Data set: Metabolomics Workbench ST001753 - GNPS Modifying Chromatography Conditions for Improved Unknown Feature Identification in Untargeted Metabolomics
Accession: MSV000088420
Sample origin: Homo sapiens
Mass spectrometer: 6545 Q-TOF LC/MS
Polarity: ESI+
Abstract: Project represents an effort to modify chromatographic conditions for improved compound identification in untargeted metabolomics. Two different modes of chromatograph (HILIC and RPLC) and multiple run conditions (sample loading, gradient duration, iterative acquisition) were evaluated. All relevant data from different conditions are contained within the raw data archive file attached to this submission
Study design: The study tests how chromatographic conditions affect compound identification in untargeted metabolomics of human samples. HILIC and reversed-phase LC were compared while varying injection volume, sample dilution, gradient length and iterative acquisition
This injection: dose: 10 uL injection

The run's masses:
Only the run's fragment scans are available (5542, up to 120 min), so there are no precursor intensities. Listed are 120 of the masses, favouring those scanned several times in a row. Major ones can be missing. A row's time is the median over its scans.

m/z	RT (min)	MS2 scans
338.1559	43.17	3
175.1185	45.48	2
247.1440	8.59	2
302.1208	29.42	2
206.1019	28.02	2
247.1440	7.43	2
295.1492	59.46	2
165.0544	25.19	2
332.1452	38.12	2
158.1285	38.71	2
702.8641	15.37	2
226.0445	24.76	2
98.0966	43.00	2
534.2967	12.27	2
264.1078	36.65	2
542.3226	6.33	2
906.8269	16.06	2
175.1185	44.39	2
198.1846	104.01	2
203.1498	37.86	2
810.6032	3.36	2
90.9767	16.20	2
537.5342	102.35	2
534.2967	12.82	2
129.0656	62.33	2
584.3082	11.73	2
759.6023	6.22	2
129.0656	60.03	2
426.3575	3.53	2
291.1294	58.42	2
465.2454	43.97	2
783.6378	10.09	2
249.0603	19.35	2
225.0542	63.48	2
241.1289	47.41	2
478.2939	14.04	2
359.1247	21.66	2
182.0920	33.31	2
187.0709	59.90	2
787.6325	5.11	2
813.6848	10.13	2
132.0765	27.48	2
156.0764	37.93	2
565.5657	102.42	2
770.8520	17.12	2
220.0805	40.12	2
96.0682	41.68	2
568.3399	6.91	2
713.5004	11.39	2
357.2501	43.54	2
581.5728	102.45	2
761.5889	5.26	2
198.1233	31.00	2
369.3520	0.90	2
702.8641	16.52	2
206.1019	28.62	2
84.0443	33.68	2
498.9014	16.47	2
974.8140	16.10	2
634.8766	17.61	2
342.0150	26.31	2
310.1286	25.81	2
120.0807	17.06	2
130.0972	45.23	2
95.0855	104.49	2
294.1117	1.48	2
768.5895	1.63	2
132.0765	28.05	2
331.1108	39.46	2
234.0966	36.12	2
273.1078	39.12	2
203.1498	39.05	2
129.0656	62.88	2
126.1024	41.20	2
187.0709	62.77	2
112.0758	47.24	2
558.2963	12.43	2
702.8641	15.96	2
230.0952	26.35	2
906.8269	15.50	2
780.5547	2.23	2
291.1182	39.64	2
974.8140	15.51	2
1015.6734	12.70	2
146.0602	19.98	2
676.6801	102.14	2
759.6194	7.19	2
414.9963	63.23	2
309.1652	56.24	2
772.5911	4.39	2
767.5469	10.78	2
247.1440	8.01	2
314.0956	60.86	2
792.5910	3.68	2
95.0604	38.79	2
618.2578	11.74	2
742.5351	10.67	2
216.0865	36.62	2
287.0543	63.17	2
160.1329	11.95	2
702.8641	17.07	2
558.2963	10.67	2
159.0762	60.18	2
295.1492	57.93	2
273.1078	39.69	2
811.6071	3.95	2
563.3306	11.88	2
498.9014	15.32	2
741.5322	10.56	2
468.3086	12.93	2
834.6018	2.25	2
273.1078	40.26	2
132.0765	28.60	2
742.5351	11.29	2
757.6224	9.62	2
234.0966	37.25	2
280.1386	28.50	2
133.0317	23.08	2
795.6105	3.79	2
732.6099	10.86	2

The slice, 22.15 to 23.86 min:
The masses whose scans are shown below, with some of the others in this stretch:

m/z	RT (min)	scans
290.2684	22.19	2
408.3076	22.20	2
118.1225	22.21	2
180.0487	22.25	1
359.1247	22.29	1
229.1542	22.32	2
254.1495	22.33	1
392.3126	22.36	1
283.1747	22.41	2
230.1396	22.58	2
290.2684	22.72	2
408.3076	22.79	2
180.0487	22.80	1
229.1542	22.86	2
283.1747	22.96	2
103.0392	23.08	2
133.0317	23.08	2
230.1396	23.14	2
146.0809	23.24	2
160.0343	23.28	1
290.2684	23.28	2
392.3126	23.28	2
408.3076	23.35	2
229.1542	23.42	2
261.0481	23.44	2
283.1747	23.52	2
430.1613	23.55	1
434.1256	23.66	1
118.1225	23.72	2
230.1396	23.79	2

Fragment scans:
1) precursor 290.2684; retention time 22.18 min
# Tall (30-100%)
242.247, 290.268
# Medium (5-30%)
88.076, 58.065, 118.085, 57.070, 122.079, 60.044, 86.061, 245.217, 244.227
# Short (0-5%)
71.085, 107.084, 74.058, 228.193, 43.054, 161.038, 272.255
Tentatively N,N-bis(2-hydroxyethyl)dodecan-1-amine oxide, CCCCCCCCCCCC[N+]([O-])(CCO)CCO or a related isomer (C16H35NO3, [M+H]+). Class: Organonitrogen compounds.
Annotated peaks: 57.070: C4H9+; 58.065: C3H8N+; 60.044: C2H6NO+; 71.085: C5H11+; 86.061: C4H8NO+; 88.076: C4H10NO+; 118.085: C5H12NO2+; 242.247: C15H32NO+ (loss of CH4O2); 244.227: C14H30NO2+ (loss of C2H6O); 290.268: precursor

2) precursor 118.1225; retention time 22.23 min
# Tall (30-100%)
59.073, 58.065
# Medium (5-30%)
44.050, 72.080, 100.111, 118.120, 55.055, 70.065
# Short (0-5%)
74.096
Likely N,N-Diethylethanolamine, CCN(CC)CCO (C6H15NO, [M+H]+). Class: Organonitrogen compounds.
Annotated peaks: 44.050: C2H6N+ (loss of C4H10O); 55.055: C4H7+; 58.065: C3H8N+ (loss of C3H8O); 70.065: C4H8N+; 72.080: C4H10N+ (loss of C2H6O); 100.111: C6H14N+ (loss of H2O)
Structure candidates for C6H15NO [M+H]+, most likely first: N,N-Diethylethanolamine, CCN(CC)CCO: 79%; none of these: 21%

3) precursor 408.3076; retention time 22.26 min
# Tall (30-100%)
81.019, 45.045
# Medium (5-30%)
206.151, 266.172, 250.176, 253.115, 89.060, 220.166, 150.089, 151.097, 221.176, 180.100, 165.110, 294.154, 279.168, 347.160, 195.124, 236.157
Low-mass fragments fit 89.060 C4H9O2+. Often a marker: 89.060 (polyethylene glycol unit); isomers are possible.

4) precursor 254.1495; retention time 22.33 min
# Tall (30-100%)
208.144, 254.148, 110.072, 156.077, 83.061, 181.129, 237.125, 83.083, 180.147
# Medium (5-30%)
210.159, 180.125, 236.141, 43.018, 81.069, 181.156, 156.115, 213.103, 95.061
C12H20N3O3+; most likely C12H19N3O3 as [M+H]+. No structure assigned. Class: Carboxylic acids and derivatives.
Annotated peaks: 43.018: C2H3O+; 81.069: C6H9+; 83.061: C4H7N2+; 95.061: C5H7N2+; 156.077: C6H10N3O2+ (loss of C6H10O); 208.144: C11H18N3O+ (loss of CH2O2); 210.159: C11H20N3O+ (loss of CO2); 236.141: C12H18N3O2+ (loss of H2O); 254.148: precursor
Structure candidates for C12H19N3O3 [M+H]+, most likely first: 2-(hexanoylamino)-3-(1H-imidazol-5-yl)propanoic acid, CCCCCC(=O)NC(Cc1cnc[nH]1)C(=O)O: 13%; CC(C)C(C)C(=O)NC(Cc1cnc[nH]1)C(=O)O: 5%; CC(C)CCC(=O)NC(Cc1cnc[nH]1)C(=O)O (in silico): 4%; none of these: 78%

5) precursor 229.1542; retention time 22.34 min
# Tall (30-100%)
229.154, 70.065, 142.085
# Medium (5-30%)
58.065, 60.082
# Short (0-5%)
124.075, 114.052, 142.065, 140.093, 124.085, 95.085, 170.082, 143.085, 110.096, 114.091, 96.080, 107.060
Tentatively Tmap, CC(C(=O)N1CCCC1C(=O)[O-])[N+](C)(C)C (C11H21N2O3, [M]+). Class: Carboxylic acids and derivatives.
Annotated peaks: 58.065: C3H8N+; 60.082: C3H10N+; 70.065: C4H8N+; 95.085: C7H11+; 124.075: C7H10NO+; 142.085: C7H12NO2+ (loss of C4H9NO); 170.082: C8H12NO3+ (loss of C3H9N); 229.154: precursor
Structure candidates for C11H20N2O3 [M]+, most likely first: Tmap, CC(C(=O)N1CCCC1C(=O)[O-])[N+](C)(C)C: 70%; none of these: 30%

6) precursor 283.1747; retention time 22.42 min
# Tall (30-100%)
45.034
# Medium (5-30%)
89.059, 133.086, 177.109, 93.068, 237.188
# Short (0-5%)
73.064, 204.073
Tentatively Hexaethylene glycol, OCCOCCOCCOCCOCCOCCO (C12H26O7, [M+H]+). Class: Organooxygen compounds.
Annotated peaks: 45.034: C2H5O+; 89.059: C4H9O2+; 133.086: C6H13O3+
Structure candidates for C12H26O7 [M+H]+, most likely first: Hexaethylene glycol, OCCOCCOCCOCCOCCOCCO: 67%; none of these: 33%

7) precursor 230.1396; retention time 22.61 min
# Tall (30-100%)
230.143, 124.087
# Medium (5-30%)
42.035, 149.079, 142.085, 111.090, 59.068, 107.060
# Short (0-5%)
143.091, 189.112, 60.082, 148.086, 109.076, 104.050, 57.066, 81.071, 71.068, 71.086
Ranked ion formulas (unconfirmed): C11H20NO4+ 0.32. Low-mass fragments fit 109.076 C6H9N2+, 81.071 C6H9+, 71.086 C5H11+, 60.082 C3H10N+, 42.035 C2H4N+.

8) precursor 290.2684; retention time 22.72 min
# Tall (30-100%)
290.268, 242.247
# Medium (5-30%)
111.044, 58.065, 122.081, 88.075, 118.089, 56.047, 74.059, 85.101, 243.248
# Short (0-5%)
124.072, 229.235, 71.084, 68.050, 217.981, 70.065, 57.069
Tentatively N,N-bis(2-hydroxyethyl)dodecan-1-amine oxide, CCCCCCCCCCCC[N+]([O-])(CCO)CCO or a related isomer (C16H35NO3, [M+H]+). Class: Organonitrogen compounds.
Annotated peaks: 58.065: C3H8N+; 68.050: C4H6N+; 70.065: C4H8N+; 74.059: C3H8NO+; 85.101: C6H13+; 88.075: C4H10NO+; 122.081: C4H12NO3+; 242.247: C15H32NO+ (loss of CH4O2); 290.268: precursor
Structure candidates for C16H35NO3 [M+H]+, most likely first: N,N-bis(2-hydroxyethyl)dodecan-1-amine oxide, CCCCCCCCCCCC[N+]([O-])(CCO)CCO: 30%; none of these: 70%

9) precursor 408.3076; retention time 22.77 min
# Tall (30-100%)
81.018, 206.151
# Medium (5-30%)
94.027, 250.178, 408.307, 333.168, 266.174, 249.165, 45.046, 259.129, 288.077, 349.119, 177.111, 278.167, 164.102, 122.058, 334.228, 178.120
Ranked ion formulas (unconfirmed): C24H42NO4+ 0.13.

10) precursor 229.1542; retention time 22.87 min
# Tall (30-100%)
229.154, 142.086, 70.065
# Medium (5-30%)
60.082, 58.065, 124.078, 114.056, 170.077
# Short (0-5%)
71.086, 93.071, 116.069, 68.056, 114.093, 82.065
Likely Tmap, CC(C(=O)N1CCCC1C(=O)[O-])[N+](C)(C)C (C11H21N2O3, [M]+). Class: Carboxylic acids and derivatives.
Annotated peaks: 58.065: C3H8N+; 60.082: C3H10N+ protonated trimethylamine; 70.065: C4H8N+ pyrrolinium (proline/pyrrolidine immonium); 71.086: C5H11+; 93.071: C7H9+; 114.056: C5H8NO2+; 142.086: C7H12NO2+ (loss of C4H9NO); 229.154: precursor
Structure candidates for C11H20N2O3 [M]+, most likely first: Tmap, CC(C(=O)N1CCCC1C(=O)[O-])[N+](C)(C)C: 70%; none of these: 30%

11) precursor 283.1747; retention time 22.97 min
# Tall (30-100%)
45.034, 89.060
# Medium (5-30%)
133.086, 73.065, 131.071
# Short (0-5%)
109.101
Tentatively Hexaethylene glycol, OCCOCCOCCOCCOCCOCCO (C12H26O7, [M+H]+). Class: Organooxygen compounds.
Annotated peaks: 45.034: C2H5O+; 73.065: C4H9O+; 89.060: C4H9O2+; 109.101: C8H13+; 131.071: C6H11O3+; 133.086: C6H13O3+
Structure candidates for C12H26O7 [M+H]+, most likely first: Hexaethylene glycol, OCCOCCOCCOCCOCCOCCO: 68%; none of these: 32%

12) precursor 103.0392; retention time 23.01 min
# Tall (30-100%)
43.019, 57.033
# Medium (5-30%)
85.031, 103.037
Tentatively Acetoacetic acid, CC(=O)CC(=O)O (C4H6O3, [M+H]+).
Annotated peaks: 43.019: C2H3O+ (loss of C2H4O2); 57.033: C3H5O+ (loss of CH2O2)
Structure candidates for C4H6O3 [M+H]+, most likely first: Acetoacetic acid, CC(=O)CC(=O)O: 60%; none of these: 40%

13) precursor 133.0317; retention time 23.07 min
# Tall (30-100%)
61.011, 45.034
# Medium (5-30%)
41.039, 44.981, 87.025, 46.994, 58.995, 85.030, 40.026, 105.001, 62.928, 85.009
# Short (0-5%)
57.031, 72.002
C5H9O2S+; most likely C5H8O2S as [M+H]+. No structure assigned.
Annotated peaks: 41.039: C3H5+ (loss of C2H4O2S); 45.034: C2H5O+ (loss of C3H4OS); 46.994: CH3S+ (loss of C4H6O2); 58.995: C2H3S+ (loss of C3H6O2); 61.011: C2H5S+ (loss of C3H4O2); 85.009: C4H5S+ (loss of CH4O2); 87.025: C4H7S+ (loss of CH2O2); 105.001: C3H5O2S+ (loss of C2H4)
Structure candidates for C5H8O2S [M+H]+, most likely first: 3-methylsulfanyloxolan-2-one, CSC1CCOC1=O: 23%; none of these: 77%

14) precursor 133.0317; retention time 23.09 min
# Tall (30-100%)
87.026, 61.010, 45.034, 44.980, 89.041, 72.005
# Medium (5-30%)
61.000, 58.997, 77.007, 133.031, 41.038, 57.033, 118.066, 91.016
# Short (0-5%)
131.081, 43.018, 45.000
Tentative composition C5H9O2S+.
Annotated peaks: 41.038: C3H5+ (loss of C2H4O2S); 44.980: CHS+ (loss of C4H8O2); 45.034: C2H5O+ (loss of C3H4OS); 57.033: C3H5O+ (loss of C2H4OS); 61.010: C2H5S+ (loss of C3H4O2); 77.007: C2H5OS+ (loss of C3H4O); 87.026: C4H7S+ (loss of CH2O2); 89.041: C4H9S+ (loss of CO2); 133.031: precursor
Structure candidates for C5H8O2S [M+H]+, most likely first: 2,4-dimethyl-1,3-oxathiolan-5-one, CC1OC(=O)C(C)S1: 13%; THTC, O=C(O)C1CCCS1: 4%; none of these: 83%

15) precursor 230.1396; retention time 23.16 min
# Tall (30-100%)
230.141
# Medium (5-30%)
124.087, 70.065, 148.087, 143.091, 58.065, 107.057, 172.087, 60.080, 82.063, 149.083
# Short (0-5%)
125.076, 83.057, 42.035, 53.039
Tentative composition C12H16N5+. A better scan would help confirm this.
Annotated peaks: 53.039: C4H5+; 58.065: C3H8N+; 60.080: C3H10N+; 70.065: C4H8N+; 124.087: C6H10N3+; 148.087: C8H10N3+ (loss of C4H6N2); 149.083: C7H9N4+ (loss of C5H7N); 172.087: C10H10N3+ (loss of C2H6N2); 230.141: precursor

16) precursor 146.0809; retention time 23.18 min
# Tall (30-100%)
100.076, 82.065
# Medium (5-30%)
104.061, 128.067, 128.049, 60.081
C6H12NO3+; most likely C6H11NO3 as [M+H]+. No structure assigned. Class: Carboxylic acids and derivatives.
Annotated peaks: 60.081: C3H10N+ (loss of C3H2O3); 82.065: C5H8N+ (loss of CH2O2 + H2O); 100.076: C5H10NO+ (loss of CH2O2)
Structure candidates for C6H11NO3 [M+H]+, most likely first: CN1CC(O)CC1C(=O)O: 24%; O=C(O)C1CCC(O)CN1: 9%; none of these: 67%

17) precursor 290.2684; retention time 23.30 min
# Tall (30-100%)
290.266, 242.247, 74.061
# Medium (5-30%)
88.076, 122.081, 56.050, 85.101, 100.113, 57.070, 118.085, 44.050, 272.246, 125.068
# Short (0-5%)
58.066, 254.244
Tentatively N,N-bis(2-hydroxyethyl)dodecan-1-amine oxide, CCCCCCCCCCCC[N+]([O-])(CCO)CCO or a related isomer (C16H35NO3, [M+H]+). Class: Organonitrogen compounds.
Annotated peaks: 44.050: C2H6N+; 56.050: C3H6N+; 57.070: C4H9+; 58.066: C3H8N+; 74.061: C3H8NO+; 85.101: C6H13+; 88.076: C4H10NO+; 100.113: C6H14N+; 118.085: C5H12NO2+; 122.081: C4H12NO3+; 242.247: C15H32NO+ (loss of CH4O2); 290.266: precursor
Structure candidates for C16H35NO3 [M+H]+, most likely first: N,N-bis(2-hydroxyethyl)dodecan-1-amine oxide, CCCCCCCCCCCC[N+]([O-])(CCO)CCO: 30%; none of these: 70%

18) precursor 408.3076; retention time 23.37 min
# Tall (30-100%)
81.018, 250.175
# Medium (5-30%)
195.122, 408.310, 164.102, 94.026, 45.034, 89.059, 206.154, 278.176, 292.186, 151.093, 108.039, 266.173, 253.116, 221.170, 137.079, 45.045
Low-mass fragments fit 89.059 C4H9O2+, 45.034 C2H5O+.

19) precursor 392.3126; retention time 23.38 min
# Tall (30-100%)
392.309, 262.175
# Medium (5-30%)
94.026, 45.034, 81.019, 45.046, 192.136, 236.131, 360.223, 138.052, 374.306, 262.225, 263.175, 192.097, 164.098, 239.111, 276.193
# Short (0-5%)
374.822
Ranked ion formulas (unconfirmed): C19H42N3O5+ 0.43. Low-mass fragments fit 45.034 C2H5O+.

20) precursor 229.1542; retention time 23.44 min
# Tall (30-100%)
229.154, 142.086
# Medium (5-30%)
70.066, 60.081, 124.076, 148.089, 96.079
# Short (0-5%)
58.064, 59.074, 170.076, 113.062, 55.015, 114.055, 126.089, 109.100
Tentatively Tmap, CC(C(=O)N1CCCC1C(=O)[O-])[N+](C)(C)C (C11H21N2O3, [M]+). Class: Carboxylic acids and derivatives.
Annotated peaks: 58.064: C3H8N+; 60.081: C3H10N+; 70.066: C4H8N+; 124.076: C7H10NO+; 142.086: C7H12NO2+ (loss of C4H9NO); 229.154: precursor
Structure candidates for C11H20N2O3 [M]+, most likely first: Tmap, CC(C(=O)N1CCCC1C(=O)[O-])[N+](C)(C)C: 68%; none of these: 32%

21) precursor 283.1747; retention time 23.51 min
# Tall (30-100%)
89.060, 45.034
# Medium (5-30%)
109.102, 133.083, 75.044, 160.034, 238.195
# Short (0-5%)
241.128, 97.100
Tentatively Hexaethylene glycol, OCCOCCOCCOCCOCCOCCO (C12H26O7, [M+H]+). Class: Organooxygen compounds.
Annotated peaks: 45.034: C2H5O+; 75.044: C3H7O2+; 89.060: C4H9O2+; 109.102: C8H13+; 241.128: C9H21O7+ (loss of C3H6)
Structure candidates for C12H26O7 [M+H]+, most likely first: Hexaethylene glycol, OCCOCCOCCOCCOCCOCCO: 67%; none of these: 33%

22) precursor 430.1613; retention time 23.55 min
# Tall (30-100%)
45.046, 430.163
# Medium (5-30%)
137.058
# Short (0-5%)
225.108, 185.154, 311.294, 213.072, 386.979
Ranked ion formulas (unconfirmed): C21H24N3O7+ 0.48; C22H28N3O2S2+ 0.19.

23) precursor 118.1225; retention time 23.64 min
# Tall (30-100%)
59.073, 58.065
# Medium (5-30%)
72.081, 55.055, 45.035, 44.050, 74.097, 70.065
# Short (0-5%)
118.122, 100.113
Likely N,N-Diethylethanolamine, CCN(CC)CCO (C6H15NO, [M+H]+). Class: Organonitrogen compounds.
Annotated peaks: 44.050: C2H6N+ (loss of C4H10O); 45.035: C2H5O+ (loss of C4H11N); 55.055: C4H7+; 58.065: C3H8N+ (loss of C3H8O); 70.065: C4H8N+; 72.081: C4H10N+ (loss of C2H6O); 74.097: C4H12N+ (loss of C2H4O); 118.122: precursor
Structure candidates for C6H15NO [M+H]+, most likely first: N,N-Diethylethanolamine, CCN(CC)CCO: 79%; none of these: 21%

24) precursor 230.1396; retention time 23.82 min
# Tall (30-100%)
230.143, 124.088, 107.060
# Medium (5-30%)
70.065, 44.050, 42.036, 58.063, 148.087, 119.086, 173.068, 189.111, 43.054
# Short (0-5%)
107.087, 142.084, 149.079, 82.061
Low-mass fragments fit 70.065 C4H8N+, 44.050 C2H6N+, 43.054 C3H7+. Often a marker: 70.065 (proline immonium); isomers are possible.

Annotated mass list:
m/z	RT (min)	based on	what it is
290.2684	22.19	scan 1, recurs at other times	tentatively N,N-bis(2-hydroxyethyl)dodecan-1-amine oxide or an isomer, C16H35NO3 [M+H]+, usually a lab contaminant (perhaps background, or a peak's tail)
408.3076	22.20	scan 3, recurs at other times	no label (perhaps background, or a peak's tail)
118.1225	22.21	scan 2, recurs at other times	likely N,N-Diethylethanolamine, C6H15NO [M+H]+, usually a lab contaminant (perhaps background, or a peak's tail)
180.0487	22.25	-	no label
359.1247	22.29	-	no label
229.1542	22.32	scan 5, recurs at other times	tentatively Tmap, C11H21N2O3 [M]+ (perhaps background, or a peak's tail)
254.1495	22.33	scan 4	probably C12H19N3O3 [M+H]+
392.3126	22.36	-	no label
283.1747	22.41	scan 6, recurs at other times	tentatively Hexaethylene glycol, C12H26O7 [M+H]+, usually a lab contaminant (perhaps background, or a peak's tail)
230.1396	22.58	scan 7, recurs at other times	no label (perhaps background, or a peak's tail)
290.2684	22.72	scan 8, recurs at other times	tentatively N,N-bis(2-hydroxyethyl)dodecan-1-amine oxide or an isomer, C16H35NO3 [M+H]+, usually a lab contaminant (perhaps background, or a peak's tail)
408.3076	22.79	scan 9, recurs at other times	no label (perhaps background, or a peak's tail)
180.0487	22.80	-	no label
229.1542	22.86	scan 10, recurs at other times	likely Tmap, C11H21N2O3 [M]+ (perhaps background, or a peak's tail)
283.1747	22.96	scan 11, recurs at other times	tentatively Hexaethylene glycol, C12H26O7 [M+H]+, usually a lab contaminant (perhaps background, or a peak's tail)
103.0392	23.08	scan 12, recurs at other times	tentatively Acetoacetic acid, C4H6O3 [M+H]+ (perhaps background, or a peak's tail)
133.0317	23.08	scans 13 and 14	probably C5H8O2S [M+H]+
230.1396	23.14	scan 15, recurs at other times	tentatively C12H16N5+ (perhaps background, or a peak's tail)
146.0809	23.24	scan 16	probably C6H11NO3 [M+H]+
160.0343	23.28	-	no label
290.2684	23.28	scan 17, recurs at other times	tentatively N,N-bis(2-hydroxyethyl)dodecan-1-amine oxide or an isomer, C16H35NO3 [M+H]+, usually a lab contaminant (perhaps background, or a peak's tail)
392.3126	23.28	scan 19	no label
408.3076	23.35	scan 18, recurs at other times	no label (perhaps background, or a peak's tail)
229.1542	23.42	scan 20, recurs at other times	tentatively Tmap, C11H21N2O3 [M]+ (perhaps background, or a peak's tail)
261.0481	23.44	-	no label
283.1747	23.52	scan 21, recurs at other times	tentatively Hexaethylene glycol, C12H26O7 [M+H]+, usually a lab contaminant (perhaps background, or a peak's tail)
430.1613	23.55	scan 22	no label
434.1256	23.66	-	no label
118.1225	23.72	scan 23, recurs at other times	likely N,N-Diethylethanolamine, C6H15NO [M+H]+, usually a lab contaminant (perhaps background, or a peak's tail)
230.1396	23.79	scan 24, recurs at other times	no label (perhaps background, or a peak's tail)